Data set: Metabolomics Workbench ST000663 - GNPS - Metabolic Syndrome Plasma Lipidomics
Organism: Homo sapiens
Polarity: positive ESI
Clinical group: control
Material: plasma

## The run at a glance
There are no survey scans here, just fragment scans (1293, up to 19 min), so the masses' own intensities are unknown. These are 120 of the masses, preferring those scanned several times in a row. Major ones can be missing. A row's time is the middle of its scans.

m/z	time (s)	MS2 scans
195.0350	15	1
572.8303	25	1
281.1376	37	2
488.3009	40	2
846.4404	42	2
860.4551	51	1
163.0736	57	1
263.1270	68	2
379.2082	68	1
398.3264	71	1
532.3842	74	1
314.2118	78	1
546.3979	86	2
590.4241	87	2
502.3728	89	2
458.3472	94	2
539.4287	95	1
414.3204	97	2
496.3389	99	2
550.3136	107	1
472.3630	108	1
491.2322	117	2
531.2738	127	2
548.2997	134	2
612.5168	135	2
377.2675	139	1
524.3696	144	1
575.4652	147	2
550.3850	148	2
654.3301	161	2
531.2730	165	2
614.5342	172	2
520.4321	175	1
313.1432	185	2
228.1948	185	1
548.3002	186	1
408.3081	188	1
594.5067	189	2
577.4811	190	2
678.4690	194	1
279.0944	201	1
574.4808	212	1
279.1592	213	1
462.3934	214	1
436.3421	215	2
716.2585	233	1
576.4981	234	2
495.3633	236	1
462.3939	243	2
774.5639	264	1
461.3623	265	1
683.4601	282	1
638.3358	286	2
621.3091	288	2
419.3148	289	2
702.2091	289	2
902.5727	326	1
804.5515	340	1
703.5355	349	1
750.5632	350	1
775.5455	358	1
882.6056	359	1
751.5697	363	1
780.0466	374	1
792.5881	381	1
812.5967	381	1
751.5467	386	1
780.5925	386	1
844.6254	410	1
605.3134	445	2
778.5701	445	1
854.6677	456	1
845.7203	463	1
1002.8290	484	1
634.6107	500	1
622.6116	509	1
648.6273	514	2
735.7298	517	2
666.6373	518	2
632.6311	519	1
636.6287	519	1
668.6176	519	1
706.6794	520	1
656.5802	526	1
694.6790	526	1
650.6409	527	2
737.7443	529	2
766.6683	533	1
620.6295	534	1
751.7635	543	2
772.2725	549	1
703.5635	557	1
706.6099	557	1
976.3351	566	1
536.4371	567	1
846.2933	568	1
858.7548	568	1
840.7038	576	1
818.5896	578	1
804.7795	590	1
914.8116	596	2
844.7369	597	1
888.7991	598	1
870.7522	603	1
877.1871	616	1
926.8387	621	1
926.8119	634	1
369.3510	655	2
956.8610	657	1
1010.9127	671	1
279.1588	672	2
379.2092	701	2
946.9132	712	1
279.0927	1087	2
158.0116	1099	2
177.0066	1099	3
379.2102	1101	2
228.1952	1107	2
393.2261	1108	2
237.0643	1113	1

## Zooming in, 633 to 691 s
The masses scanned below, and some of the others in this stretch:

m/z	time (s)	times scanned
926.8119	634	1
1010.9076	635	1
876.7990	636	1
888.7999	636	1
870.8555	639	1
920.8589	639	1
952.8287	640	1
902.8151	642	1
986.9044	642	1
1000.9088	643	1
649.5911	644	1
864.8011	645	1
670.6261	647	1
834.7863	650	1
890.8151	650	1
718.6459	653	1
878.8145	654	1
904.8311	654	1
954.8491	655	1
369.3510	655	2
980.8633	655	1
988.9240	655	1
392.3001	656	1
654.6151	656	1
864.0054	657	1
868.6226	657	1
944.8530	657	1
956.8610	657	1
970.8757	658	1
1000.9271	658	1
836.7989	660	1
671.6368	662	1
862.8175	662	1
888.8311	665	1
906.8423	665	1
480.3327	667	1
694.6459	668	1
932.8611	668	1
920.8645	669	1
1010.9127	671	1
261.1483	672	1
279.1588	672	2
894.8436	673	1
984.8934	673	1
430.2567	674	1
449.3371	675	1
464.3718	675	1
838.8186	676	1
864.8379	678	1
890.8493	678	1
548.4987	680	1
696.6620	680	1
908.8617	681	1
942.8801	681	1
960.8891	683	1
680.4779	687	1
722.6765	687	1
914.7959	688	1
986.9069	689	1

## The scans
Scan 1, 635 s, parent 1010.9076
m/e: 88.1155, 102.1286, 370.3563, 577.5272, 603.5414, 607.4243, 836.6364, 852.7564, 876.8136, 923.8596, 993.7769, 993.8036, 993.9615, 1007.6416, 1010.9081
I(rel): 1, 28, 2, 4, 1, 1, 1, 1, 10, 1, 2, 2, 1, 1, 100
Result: Best ion formula, uncertain: C65H120NO6+. This scan alone may not settle the call.
Peak formulas, by exact mass: 1010.9081 C65H120NO6+ precursor; 876.8136 C59H106NO3+

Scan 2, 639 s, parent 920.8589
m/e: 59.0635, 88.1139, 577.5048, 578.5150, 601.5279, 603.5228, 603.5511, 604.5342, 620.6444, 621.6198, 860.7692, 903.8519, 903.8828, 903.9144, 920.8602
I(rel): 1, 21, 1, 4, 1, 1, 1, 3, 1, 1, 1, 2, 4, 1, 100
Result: Best ion formula, uncertain: C58H114NO6+. This scan alone may not settle the call.

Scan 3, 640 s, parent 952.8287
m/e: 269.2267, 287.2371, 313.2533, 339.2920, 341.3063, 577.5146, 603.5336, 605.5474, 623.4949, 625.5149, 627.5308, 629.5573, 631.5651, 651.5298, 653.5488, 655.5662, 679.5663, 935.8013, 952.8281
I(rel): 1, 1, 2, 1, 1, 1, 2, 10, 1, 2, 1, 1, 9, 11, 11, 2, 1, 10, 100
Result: Lipid: TG 58:6 (C61H106O6, [M+NH4]+).
Peak formulas, by exact mass: 952.8281 C61H110NO6+ precursor; 935.8013 C61H107O6+ (loss of NH3); 679.5663 C45H75O4+; 655.5662 C43H75O4+; 653.5488 C43H73O4+; 631.5651 C41H75O4+; 627.5308 C41H71O4+; 625.5149 C41H69O4+; 605.5474 C39H73O4+; 603.5336 C39H71O4+; 341.3063 C21H41O3+; 313.2533 C22H33O+; 287.2371 C20H31O+; 269.2267 C20H29+

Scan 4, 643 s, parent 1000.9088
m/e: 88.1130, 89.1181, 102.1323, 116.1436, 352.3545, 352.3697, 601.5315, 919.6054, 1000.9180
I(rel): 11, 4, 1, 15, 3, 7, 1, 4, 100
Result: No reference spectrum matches. No confident formula. Fragments with one fitting formula: 116.1436 C7H18N+, 88.1130 C5H14N+.

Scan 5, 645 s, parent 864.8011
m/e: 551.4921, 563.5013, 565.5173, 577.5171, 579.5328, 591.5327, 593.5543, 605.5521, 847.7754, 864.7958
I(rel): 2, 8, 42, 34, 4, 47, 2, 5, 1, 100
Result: [M+NH4]+ of TG 51:1, C54H102O6 (rule-based lipid annotation).
Peak formulas, by exact mass: 864.7958 C54H106NO6+ precursor; 605.5521 C39H73O4+; 591.5327 C38H71O4+; 579.5328 C37H71O4+; 577.5171 C37H69O4+; 565.5173 C36H69O4+; 563.5013 C36H67O4+

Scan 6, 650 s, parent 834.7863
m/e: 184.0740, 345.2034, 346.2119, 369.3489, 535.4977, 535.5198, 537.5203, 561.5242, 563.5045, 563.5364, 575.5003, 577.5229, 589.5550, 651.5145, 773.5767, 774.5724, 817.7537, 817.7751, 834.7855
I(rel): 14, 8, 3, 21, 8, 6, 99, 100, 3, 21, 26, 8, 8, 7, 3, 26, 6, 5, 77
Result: Likely formula C53H100O5 ([M+NH4]+, ion C53H104NO5+). Class: Glycerolipids.
Peak formulas, by exact mass: 834.7855 C53H104NO5+ precursor; 589.5550 C39H73O3+; 563.5364 C37H71O3+; 561.5242 C37H69O3+; 537.5203 C35H69O3+; 369.3489 C27H45+

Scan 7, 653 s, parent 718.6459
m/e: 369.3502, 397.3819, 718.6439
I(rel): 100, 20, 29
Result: Fragments are those of a cholesteryl ester. Mass fits CE 22:4, C49H80O2, as [M+NH4]+. The chain is known only by its carbons and double bonds.
Peak formulas, by exact mass: 718.6439 C49H84NO2+ precursor; 397.3819 C29H49+; 369.3502 C27H45+

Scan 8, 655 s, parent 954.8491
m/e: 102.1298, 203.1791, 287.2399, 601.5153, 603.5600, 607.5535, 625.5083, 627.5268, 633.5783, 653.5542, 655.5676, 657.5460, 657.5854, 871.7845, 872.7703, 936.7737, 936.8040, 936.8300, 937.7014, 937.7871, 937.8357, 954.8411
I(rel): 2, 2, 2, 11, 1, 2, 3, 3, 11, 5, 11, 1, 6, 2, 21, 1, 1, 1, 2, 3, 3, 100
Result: Ion formula C61H112NO6+; adduct and structure open. Class: Glycerolipids.
Peak formulas, by exact mass: 954.8411 C61H112NO6+ precursor; 872.7703 C55H102NO6+ (loss of C6H10); 871.7845 C60H103O3+; 657.5854 C43H77O4+; 657.5460 C42H73O5+; 655.5676 C43H75O4+; 653.5542 C43H73O4+; 633.5783 C41H77O4+; 625.5083 C40H67NO4+•; 601.5153 C39H69O4+; 203.1791 C15H23+

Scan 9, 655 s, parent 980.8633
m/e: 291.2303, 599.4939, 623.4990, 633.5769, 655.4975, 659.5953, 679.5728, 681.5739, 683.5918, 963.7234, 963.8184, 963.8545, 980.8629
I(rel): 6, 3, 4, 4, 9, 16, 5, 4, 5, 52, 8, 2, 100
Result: Level 3: TG 60:6 | C63H110O6 | [M+NH4]+.
Peak formulas, by exact mass: 980.8629 C63H114NO6+ precursor; 659.5953 C43H79O4+; 623.4990 C41H67O4+; 291.2303 C19H31O2+

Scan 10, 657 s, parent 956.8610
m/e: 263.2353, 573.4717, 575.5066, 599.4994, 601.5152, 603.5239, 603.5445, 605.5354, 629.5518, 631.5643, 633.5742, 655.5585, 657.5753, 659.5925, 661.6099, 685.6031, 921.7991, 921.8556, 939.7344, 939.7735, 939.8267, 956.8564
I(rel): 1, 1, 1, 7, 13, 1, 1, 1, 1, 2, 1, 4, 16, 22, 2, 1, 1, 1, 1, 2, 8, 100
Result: Ion formula C61H114NO6+; adduct and structure open.
Peak formulas, by exact mass: 956.8564 C61H114NO6+ precursor; 661.6099 C43H81O4+; 659.5925 C43H79O4+; 631.5643 C41H75O4+; 629.5518 C41H73O4+; 601.5152 C39H69O4+; 599.4994 C39H67O4+; 575.5066 C37H67O4+

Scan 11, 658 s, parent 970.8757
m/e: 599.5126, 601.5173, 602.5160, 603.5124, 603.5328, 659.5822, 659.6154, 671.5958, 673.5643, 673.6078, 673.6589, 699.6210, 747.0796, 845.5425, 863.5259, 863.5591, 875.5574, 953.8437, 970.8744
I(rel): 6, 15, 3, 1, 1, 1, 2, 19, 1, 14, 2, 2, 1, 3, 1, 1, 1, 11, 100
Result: Ion formula C62H116NO6+; adduct and structure open. Class: Glycerolipids.
Peak formulas, by exact mass: 970.8744 C62H116NO6+ precursor; 671.5958 C44H79O4+; 659.6154 C40H83O6+; 603.5328 C39H71O4+; 602.5160 C38H68NO4+; 601.5173 C39H69O4+

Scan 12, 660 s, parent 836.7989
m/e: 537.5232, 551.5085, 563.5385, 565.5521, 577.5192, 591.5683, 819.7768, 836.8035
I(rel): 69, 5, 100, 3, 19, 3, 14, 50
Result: Best ion formula, uncertain: C53H106NO5+.
Peak formulas, by exact mass: 836.8035 C53H106NO5+ precursor; 819.7768 C53H103O5+ (loss of NH3); 563.5385 C37H71O3+; 537.5232 C35H69O3+

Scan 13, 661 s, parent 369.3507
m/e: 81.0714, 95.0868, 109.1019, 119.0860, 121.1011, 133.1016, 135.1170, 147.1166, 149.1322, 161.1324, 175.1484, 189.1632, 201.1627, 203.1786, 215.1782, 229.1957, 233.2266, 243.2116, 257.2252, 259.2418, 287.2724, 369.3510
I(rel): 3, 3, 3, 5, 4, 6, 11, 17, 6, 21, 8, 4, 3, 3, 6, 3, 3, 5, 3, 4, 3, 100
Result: Ion formula C27H45+; adduct and structure open. Class: Steroids and steroid derivatives.
Peak formulas, by exact mass: 369.3510 C27H45+ precursor; 287.2724 C21H35+ (loss of C6H10); 259.2418 C19H31+; 257.2252 C19H29+; 243.2116 C18H27+; 233.2266 C17H29+; 229.1957 C17H25+; 215.1782 C16H23+; 203.1786 C15H23+; 201.1627 C15H21+; 189.1632 C14H21+; 175.1484 C13H19+; 161.1324 C12H17+; 149.1322 C11H17+; 147.1166 C11H15+; 135.1170 C10H15+; 133.1016 C10H13+; 121.1011 C9H13+; 119.0860 C9H11+; 109.1019 C8H13+

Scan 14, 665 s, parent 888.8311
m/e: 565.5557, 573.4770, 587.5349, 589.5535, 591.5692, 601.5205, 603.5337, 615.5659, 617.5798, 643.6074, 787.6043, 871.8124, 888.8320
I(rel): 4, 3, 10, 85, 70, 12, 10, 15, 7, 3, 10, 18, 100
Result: Best ion formula, uncertain: C57H110NO5+.
Peak formulas, by exact mass: 888.8320 C57H110NO5+ precursor; 871.8124 C57H107O5+ (loss of NH3); 603.5337 C39H71O4+; 591.5692 C39H75O3+; 589.5535 C39H73O3+; 565.5557 C37H73O3+

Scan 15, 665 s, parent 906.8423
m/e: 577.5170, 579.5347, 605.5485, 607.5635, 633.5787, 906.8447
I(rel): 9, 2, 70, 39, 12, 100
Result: [M+NH4]+ of TG 54:1, C57H108O6 (rule-based lipid annotation). Only the total of carbons and double bonds is known.
Peak formulas, by exact mass: 906.8447 C57H112NO6+ precursor; 633.5787 C41H77O4+; 607.5635 C39H75O4+; 605.5485 C39H73O4+; 577.5170 C37H69O4+

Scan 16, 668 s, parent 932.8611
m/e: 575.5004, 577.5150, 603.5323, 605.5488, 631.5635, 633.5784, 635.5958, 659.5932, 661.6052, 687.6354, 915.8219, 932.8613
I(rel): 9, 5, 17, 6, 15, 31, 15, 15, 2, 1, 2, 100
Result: Lipid: TG 56:2 (C59H110O6, [M+NH4]+).
Peak formulas, by exact mass: 932.8613 C59H114NO6+ precursor; 659.5932 C43H79O4+; 635.5958 C41H79O4+; 633.5784 C41H77O4+; 631.5635 C41H75O4+; 605.5488 C39H73O4+; 603.5323 C39H71O4+; 577.5150 C37H69O4+; 575.5004 C37H67O4+

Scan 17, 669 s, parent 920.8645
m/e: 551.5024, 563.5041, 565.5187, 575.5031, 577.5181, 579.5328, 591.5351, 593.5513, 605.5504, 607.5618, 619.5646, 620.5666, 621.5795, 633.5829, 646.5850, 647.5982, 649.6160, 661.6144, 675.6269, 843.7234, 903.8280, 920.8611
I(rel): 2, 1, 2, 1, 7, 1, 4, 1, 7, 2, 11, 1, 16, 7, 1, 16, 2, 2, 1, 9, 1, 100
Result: triacylglycerol; TG 55:1; C58H110O6; [M+NH4]+.
Peak formulas, by exact mass: 920.8611 C58H114NO6+ precursor; 675.6269 C44H83O4+; 661.6144 C43H81O4+; 649.6160 C42H81O4+; 647.5982 C42H79O4+; 633.5829 C41H77O4+; 621.5795 C40H77O4+; 619.5646 C40H75O4+; 607.5618 C39H75O4+; 605.5504 C39H73O4+; 593.5513 C38H73O4+; 591.5351 C38H71O4+; 579.5328 C37H71O4+; 577.5181 C37H69O4+; 565.5187 C36H69O4+; 563.5041 C36H67O4+; 551.5024 C35H67O4+

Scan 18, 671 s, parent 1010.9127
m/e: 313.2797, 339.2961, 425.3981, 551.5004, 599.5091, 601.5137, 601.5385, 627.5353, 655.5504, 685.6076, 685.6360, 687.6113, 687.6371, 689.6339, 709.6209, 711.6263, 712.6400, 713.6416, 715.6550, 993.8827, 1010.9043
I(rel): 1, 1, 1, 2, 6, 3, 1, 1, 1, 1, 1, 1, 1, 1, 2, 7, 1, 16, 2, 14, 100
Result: Ion formula C65H120NO6+; adduct and structure open. Class: Glycerolipids.
Peak formulas, by exact mass: 1010.9043 C65H120NO6+ precursor; 993.8827 C65H117O6+ (loss of NH3); 715.6550 C47H87O4+; 713.6416 C47H85O4+; 711.6263 C47H83O4+; 685.6360 C42H85O6+; 627.5353 C41H71O4+; 601.5385 C36H73O6+

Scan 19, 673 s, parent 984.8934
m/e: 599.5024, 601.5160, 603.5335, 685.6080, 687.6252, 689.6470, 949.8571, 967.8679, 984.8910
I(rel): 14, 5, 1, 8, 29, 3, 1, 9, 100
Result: triacylglycerol; TG 60:4; C63H114O6; [M+NH4]+.
Peak formulas, by exact mass: 984.8910 C63H118NO6+ precursor; 967.8679 C63H115O6+ (loss of NH3); 689.6470 C45H85O4+; 687.6252 C45H83O4+; 685.6080 C45H81O4+; 601.5160 C39H69O4+; 599.5024 C39H67O4+

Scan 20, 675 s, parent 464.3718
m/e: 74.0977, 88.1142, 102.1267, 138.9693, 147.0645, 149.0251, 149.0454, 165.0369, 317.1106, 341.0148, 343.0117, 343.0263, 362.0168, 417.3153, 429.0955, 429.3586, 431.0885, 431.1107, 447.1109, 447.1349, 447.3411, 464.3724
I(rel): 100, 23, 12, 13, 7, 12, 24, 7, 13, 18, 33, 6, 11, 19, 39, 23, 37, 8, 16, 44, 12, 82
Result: Best ion formula, uncertain: C28H50NO4+.

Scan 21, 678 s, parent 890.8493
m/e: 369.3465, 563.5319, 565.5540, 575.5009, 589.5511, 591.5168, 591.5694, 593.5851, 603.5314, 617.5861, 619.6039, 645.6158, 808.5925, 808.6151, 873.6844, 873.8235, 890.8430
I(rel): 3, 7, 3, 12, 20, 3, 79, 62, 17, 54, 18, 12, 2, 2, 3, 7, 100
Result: C57H108O5, [M+NH4]+: TG O-54:2 or an isomer (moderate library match).
Peak formulas, by exact mass: 890.8430 C57H112NO5+ precursor; 619.6039 C41H79O3+; 617.5861 C41H77O3+; 593.5851 C39H77O3+; 591.5694 C39H75O3+

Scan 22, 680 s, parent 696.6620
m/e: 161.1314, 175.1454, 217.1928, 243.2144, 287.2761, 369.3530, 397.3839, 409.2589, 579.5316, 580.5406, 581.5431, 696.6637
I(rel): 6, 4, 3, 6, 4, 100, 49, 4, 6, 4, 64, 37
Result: [M+NH4]+ of CE 20:1, C47H82O2 (rule-based lipid annotation).
Peak formulas, by exact mass: 696.6637 C47H86NO2+ precursor; 397.3839 C29H49+; 369.3530 C27H45+; 161.1314 C12H17+

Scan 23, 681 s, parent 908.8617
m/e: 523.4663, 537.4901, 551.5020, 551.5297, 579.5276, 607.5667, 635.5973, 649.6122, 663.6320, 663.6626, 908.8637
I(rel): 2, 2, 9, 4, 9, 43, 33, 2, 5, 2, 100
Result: triacylglycerol; TG 54:0; C57H110O6; [M+NH4]+. Only the total of carbons and double bonds is known.
Peak formulas, by exact mass: 908.8637 C57H114NO6+ precursor; 663.6626 C44H87O3+; 663.6320 C43H83O4+; 649.6122 C42H81O4+; 635.5973 C41H79O4+; 607.5667 C39H75O4+; 551.5020 C35H67O4+; 537.4901 C34H65O4+

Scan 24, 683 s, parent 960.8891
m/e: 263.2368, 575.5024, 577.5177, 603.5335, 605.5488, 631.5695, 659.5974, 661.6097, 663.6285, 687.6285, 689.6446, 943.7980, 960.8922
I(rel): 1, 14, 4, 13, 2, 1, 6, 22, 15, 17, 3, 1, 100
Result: triacylglycerol; TG 58:2; C61H114O6; [M+NH4]+.
Peak formulas, by exact mass: 960.8922 C61H118NO6+ precursor; 689.6446 C45H85O4+; 687.6285 C45H83O4+; 663.6285 C43H83O4+; 661.6097 C43H81O4+; 659.5974 C43H79O4+; 631.5695 C41H75O4+; 605.5488 C39H73O4+; 603.5335 C39H71O4+; 577.5177 C37H69O4+; 575.5024 C37H67O4+

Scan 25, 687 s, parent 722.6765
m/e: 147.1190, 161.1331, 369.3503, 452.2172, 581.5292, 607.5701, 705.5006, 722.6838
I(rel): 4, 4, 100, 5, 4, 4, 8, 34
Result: [M+NH4]+ of CE 22:2, C49H84O2 (rule-based lipid annotation). Double-bond position and branching are not determined.
Peak formulas, by exact mass: 722.6838 C49H88NO2+ precursor; 581.5292 C40H69O2+; 369.3503 C27H45+; 161.1331 C12H17+

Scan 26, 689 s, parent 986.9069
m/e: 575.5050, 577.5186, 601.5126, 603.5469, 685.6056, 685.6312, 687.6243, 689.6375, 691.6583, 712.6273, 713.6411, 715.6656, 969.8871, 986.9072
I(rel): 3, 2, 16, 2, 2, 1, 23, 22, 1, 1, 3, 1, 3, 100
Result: Lipid: TG 60:3 (C63H116O6, [M+NH4]+). Only the total of carbons and double bonds is known.
Peak formulas, by exact mass: 986.9072 C63H120NO6+ precursor; 969.8871 C63H117O6+ (loss of NH3); 713.6411 C47H85O4+; 691.6583 C45H87O4+; 687.6243 C45H83O4+; 577.5186 C37H69O4+; 575.5050 C37H67O4+

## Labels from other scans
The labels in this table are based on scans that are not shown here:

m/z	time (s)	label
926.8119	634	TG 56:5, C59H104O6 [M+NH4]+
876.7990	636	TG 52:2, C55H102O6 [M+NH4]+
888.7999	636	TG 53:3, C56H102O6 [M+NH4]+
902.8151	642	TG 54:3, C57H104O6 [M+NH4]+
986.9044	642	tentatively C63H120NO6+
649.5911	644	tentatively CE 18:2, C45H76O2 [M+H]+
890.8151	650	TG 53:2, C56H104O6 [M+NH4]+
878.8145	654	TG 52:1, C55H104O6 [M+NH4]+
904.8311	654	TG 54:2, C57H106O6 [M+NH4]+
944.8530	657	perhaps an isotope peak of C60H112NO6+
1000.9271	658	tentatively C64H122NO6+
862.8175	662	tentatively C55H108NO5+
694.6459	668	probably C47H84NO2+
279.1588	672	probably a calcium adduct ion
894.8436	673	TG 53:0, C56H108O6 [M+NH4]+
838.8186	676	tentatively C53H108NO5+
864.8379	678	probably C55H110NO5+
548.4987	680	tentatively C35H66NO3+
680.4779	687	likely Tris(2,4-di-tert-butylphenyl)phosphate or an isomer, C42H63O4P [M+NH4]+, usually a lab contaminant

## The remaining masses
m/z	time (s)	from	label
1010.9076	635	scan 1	tentatively C65H120NO6+
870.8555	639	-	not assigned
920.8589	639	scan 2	tentatively C58H114NO6+
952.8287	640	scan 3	TG 58:6, C61H106O6 [M+NH4]+
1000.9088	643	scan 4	not assigned
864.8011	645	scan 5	TG 51:1, C54H102O6 [M+NH4]+
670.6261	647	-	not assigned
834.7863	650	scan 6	probably C53H100O5 [M+NH4]+
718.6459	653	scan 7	CE 22:4, C49H80O2 [M+NH4]+
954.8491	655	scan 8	C61H112NO6+
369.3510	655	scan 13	C27H45+
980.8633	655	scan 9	TG 60:6, C63H110O6 [M+NH4]+
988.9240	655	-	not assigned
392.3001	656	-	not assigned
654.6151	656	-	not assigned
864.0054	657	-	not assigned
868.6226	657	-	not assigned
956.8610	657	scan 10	C61H114NO6+
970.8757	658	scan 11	C62H116NO6+
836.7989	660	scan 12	tentatively C53H106NO5+
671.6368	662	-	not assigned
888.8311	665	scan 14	tentatively C57H110NO5+
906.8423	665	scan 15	TG 54:1, C57H108O6 [M+NH4]+
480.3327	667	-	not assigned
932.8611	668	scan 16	TG 56:2, C59H110O6 [M+NH4]+
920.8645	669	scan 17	TG 55:1, C58H110O6 [M+NH4]+
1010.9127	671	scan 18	C65H120NO6+
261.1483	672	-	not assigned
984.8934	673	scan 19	TG 60:4, C63H114O6 [M+NH4]+
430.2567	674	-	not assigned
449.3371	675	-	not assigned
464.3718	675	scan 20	tentatively C28H50NO4+
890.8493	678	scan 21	tentatively TG O-54:2 or an isomer, C57H108O5 [M+NH4]+
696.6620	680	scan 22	CE 20:1, C47H82O2 [M+NH4]+
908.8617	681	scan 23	TG 54:0, C57H110O6 [M+NH4]+
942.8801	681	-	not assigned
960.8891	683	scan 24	TG 58:2, C61H114O6 [M+NH4]+
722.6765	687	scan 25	CE 22:2, C49H84O2 [M+NH4]+
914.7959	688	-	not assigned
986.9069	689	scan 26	TG 60:3, C63H116O6 [M+NH4]+